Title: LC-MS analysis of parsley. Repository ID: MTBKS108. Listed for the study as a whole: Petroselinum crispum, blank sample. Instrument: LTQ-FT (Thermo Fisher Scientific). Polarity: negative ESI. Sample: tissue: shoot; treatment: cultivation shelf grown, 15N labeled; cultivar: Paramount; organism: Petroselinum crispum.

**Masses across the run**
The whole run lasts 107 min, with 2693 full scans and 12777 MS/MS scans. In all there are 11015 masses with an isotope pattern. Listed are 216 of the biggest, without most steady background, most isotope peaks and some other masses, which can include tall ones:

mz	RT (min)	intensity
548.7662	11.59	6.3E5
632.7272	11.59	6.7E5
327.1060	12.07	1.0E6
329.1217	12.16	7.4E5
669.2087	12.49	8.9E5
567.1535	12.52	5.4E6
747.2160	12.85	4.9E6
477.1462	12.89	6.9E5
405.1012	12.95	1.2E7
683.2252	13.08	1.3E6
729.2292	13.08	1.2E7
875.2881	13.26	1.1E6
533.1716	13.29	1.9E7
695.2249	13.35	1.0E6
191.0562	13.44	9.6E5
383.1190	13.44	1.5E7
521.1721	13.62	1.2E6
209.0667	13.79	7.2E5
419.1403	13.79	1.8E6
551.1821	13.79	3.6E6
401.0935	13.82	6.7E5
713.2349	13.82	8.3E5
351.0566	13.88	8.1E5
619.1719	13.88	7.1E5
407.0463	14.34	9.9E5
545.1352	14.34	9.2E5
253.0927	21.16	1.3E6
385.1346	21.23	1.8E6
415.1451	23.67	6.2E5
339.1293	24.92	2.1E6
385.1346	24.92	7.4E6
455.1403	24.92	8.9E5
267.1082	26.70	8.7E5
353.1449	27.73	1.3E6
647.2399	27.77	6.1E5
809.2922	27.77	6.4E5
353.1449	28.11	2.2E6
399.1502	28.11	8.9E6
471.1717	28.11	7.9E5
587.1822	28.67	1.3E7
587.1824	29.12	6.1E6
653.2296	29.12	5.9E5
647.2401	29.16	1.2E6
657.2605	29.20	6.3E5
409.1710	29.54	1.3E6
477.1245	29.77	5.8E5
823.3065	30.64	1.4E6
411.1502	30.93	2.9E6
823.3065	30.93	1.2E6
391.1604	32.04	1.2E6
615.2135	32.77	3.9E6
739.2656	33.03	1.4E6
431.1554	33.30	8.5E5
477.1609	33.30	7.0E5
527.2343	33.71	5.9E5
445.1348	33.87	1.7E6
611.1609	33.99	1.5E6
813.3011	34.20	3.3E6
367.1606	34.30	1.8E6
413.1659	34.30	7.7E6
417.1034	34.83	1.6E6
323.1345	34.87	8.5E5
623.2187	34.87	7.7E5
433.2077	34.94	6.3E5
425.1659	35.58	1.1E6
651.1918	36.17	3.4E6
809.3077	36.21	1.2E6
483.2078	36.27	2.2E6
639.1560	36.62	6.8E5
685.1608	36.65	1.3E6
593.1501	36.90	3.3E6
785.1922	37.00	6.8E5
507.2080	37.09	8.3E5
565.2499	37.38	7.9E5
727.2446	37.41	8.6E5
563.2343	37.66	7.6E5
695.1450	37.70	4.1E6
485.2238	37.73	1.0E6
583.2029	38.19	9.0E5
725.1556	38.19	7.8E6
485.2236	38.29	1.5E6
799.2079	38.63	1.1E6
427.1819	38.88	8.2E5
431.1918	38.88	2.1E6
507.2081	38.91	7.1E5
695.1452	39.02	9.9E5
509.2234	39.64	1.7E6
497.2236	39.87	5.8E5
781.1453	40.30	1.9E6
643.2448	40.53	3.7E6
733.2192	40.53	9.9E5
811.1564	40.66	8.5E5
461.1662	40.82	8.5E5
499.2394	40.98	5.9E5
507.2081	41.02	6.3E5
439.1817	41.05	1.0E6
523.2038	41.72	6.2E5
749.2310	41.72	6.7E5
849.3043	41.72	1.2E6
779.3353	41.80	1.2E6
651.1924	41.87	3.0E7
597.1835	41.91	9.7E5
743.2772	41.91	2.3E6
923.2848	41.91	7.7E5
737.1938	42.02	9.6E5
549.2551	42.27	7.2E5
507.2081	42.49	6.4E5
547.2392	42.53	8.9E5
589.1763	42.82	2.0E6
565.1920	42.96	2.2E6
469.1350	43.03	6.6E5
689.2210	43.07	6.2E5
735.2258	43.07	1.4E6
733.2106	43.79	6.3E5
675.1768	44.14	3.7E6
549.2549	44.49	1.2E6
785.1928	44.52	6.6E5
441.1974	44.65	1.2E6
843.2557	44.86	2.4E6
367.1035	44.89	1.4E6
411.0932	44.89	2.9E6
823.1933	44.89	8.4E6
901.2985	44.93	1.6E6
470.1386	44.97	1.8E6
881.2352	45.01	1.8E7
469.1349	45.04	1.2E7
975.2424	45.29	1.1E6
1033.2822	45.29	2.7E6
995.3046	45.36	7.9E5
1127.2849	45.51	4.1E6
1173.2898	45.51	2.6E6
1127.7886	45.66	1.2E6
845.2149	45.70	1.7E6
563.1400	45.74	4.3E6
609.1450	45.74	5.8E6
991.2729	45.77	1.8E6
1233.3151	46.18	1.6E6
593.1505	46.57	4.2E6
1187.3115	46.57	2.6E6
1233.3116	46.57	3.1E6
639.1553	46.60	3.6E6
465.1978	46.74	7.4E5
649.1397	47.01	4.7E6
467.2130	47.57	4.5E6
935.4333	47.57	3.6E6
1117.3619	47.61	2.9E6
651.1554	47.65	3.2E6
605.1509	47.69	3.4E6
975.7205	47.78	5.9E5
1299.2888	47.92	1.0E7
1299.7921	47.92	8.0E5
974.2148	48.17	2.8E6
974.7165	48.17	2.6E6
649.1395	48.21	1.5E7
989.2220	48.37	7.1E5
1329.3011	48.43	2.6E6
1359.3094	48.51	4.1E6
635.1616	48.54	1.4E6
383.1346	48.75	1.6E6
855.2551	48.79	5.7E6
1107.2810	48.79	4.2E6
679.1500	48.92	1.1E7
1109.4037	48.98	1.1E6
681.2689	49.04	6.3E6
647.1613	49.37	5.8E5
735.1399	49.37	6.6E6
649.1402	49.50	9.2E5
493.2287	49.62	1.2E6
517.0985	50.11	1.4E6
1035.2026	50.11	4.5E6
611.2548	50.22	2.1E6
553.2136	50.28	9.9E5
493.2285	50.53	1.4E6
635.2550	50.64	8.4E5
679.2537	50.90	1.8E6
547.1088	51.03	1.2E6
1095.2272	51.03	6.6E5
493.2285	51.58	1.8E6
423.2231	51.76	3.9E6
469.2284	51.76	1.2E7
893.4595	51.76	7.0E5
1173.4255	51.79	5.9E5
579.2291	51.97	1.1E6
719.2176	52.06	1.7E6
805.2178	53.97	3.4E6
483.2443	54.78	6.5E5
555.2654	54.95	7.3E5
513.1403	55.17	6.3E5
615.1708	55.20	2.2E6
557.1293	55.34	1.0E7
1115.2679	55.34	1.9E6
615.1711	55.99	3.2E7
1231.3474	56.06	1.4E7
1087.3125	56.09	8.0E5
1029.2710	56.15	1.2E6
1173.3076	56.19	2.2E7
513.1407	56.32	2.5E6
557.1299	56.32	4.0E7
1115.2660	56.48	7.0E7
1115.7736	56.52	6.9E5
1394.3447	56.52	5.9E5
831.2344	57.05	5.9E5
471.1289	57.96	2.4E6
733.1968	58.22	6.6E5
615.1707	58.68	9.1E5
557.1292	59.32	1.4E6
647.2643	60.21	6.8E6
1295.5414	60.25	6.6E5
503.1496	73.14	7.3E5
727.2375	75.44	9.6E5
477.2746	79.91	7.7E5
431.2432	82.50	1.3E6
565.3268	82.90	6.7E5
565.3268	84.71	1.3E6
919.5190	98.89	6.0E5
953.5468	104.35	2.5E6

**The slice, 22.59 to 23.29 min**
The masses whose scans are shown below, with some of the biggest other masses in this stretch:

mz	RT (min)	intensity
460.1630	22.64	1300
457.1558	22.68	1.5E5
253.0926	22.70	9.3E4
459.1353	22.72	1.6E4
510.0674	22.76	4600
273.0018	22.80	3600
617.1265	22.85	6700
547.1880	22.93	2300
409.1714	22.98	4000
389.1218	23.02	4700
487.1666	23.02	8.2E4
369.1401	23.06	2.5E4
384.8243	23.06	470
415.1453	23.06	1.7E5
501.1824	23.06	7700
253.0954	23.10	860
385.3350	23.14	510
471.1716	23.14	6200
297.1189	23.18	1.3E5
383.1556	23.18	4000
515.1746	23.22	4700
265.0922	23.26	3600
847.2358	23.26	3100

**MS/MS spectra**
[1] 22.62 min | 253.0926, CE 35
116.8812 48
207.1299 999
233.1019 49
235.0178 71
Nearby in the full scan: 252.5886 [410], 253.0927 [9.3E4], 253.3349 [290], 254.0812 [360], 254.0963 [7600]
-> Best ion formula, uncertain: C9H17O8-. Some main peaks are unassigned, so the spectrum may be mixed.

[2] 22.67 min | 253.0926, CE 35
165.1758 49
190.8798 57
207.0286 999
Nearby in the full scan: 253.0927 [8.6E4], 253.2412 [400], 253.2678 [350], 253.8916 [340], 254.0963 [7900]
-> Best ion formula, uncertain: C9H17O8-. This scan alone may not settle the call. Some main peaks are unassigned, so the spectrum may be mixed.

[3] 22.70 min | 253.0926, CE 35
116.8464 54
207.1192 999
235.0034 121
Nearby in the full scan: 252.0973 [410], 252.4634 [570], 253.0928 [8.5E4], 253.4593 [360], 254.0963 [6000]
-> Best ion formula, uncertain: C9H17O8-. This scan alone may not settle the call. Some main peaks are unassigned, so the spectrum may be mixed.

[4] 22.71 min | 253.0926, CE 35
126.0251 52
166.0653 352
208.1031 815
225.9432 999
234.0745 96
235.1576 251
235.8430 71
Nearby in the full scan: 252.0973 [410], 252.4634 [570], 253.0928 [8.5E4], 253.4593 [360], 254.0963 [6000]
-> Best ion formula, uncertain: C9H17O8-. This scan alone may not settle the call. Some main peaks are unassigned, so the spectrum may be mixed.

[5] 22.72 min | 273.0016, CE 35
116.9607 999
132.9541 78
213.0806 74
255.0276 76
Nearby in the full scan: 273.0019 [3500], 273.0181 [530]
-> Reads as inorganic or metal-containing ion. (p = 0.65)

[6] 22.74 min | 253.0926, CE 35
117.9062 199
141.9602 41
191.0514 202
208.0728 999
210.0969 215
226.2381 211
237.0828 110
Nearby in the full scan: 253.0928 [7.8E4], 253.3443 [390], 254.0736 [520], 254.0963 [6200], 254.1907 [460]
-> Best ion formula, uncertain: C9H17O8-. Some main peaks are unassigned, so the spectrum may be mixed.

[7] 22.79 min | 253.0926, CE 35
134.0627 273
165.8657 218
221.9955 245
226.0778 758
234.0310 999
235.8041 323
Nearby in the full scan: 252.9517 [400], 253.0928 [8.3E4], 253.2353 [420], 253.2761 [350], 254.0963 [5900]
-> Best ion formula, uncertain: C9H17O8-. This scan alone may not settle the call. Some main peaks are unassigned, so the spectrum may be mixed.

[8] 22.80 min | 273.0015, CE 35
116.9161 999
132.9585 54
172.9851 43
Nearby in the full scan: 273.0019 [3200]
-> Reads as inorganic or metal-containing ion. (p = 0.65)

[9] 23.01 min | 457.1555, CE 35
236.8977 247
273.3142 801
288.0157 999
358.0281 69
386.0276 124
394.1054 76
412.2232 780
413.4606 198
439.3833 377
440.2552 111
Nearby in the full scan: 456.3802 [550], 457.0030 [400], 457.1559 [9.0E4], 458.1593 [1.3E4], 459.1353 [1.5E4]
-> Best ion formula, uncertain: C17H29O14-. Another ion of the same compound would help confirm this. Some main peaks are unassigned, so the spectrum may be mixed.

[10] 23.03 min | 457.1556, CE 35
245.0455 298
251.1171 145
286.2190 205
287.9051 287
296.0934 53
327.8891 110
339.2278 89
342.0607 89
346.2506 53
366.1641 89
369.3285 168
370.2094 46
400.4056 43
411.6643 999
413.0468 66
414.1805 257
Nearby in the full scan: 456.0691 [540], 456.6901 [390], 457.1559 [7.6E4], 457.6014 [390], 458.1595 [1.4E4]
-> Best ion formula, uncertain: C17H29O14-. Another ion of the same compound would help confirm this. Some main peaks are unassigned, so the spectrum may be mixed.

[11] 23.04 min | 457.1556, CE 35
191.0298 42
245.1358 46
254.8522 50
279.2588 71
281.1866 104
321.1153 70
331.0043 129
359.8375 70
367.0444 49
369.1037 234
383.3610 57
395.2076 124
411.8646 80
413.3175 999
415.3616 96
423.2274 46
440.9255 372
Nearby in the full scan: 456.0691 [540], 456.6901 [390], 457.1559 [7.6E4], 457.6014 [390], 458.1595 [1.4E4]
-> Best ion formula, uncertain: C17H29O14-. Another ion of the same compound would help confirm this. Some main peaks are unassigned, so the spectrum may be mixed.

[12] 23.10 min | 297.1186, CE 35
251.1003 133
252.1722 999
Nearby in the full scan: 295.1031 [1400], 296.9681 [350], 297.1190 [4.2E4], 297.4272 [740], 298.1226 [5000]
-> Ion formula C11H21O9-; adduct and structure open. This scan alone may not settle the call. Some main peaks are unassigned, so the spectrum may be mixed.

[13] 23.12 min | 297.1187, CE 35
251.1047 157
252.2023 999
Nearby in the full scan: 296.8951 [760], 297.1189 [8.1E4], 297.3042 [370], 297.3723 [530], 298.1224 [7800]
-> Ion formula C11H21O9-; adduct and structure open. This scan alone may not settle the call. Some main peaks are unassigned, so the spectrum may be mixed.

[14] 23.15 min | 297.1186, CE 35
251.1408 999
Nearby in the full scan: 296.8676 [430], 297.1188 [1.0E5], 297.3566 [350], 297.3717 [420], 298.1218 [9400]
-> Ion formula C11H21O9-; adduct and structure open. This scan alone may not settle the call. Some main peaks are unassigned, so the spectrum may be mixed.

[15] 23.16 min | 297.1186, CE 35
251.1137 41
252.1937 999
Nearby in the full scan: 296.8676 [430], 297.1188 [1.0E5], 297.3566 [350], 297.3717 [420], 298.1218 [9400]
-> Ion formula C11H21O9-; adduct and structure open. This scan alone may not settle the call. Some main peaks are unassigned, so the spectrum may be mixed.

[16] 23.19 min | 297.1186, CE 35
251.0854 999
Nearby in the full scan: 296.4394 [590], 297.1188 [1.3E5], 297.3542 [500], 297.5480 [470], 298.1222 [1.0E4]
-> Ion formula C11H21O9-; adduct and structure open. This scan alone may not settle the call. Some main peaks are unassigned, so the spectrum may be mixed.

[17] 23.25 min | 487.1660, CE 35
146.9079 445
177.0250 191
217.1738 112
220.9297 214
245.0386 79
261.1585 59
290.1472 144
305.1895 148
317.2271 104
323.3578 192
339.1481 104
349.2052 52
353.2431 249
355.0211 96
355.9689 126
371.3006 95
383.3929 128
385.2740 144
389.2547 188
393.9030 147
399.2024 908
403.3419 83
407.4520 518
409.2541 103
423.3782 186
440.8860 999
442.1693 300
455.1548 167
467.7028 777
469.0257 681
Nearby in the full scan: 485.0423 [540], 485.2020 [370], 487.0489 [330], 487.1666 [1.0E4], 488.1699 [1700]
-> Best ion formula, uncertain: C18H31O15-. This scan alone may not settle the call. Some main peaks are unassigned, so the spectrum may be mixed.

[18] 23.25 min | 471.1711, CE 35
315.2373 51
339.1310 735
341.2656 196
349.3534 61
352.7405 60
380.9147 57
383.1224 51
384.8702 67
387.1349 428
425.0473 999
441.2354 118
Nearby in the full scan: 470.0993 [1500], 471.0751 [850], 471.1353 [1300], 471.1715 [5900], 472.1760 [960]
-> Best ion formula, uncertain: C18H31O14-. Some main peaks are unassigned, so the spectrum may be mixed.

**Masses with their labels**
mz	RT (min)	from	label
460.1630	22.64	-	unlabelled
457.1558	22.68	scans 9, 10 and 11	tentatively C17H29O14- (the spectrum may be mixed)
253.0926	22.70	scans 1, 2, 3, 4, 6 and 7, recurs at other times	tentatively C9H17O8- (the spectrum may be mixed) (perhaps background, or a peak's tail)
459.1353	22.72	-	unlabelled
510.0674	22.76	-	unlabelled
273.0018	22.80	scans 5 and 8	probably an inorganic or metal-containing ion
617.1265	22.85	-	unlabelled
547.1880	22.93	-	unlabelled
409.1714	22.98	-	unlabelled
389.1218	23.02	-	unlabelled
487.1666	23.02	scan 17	tentatively C18H31O15- (the spectrum may be mixed)
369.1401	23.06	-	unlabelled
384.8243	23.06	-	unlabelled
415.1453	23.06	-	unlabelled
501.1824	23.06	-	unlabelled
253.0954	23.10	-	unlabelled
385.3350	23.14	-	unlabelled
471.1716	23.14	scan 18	tentatively C18H31O14- (the spectrum may be mixed)
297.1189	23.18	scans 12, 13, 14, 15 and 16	probably C11H21O9- (the spectrum may be mixed)
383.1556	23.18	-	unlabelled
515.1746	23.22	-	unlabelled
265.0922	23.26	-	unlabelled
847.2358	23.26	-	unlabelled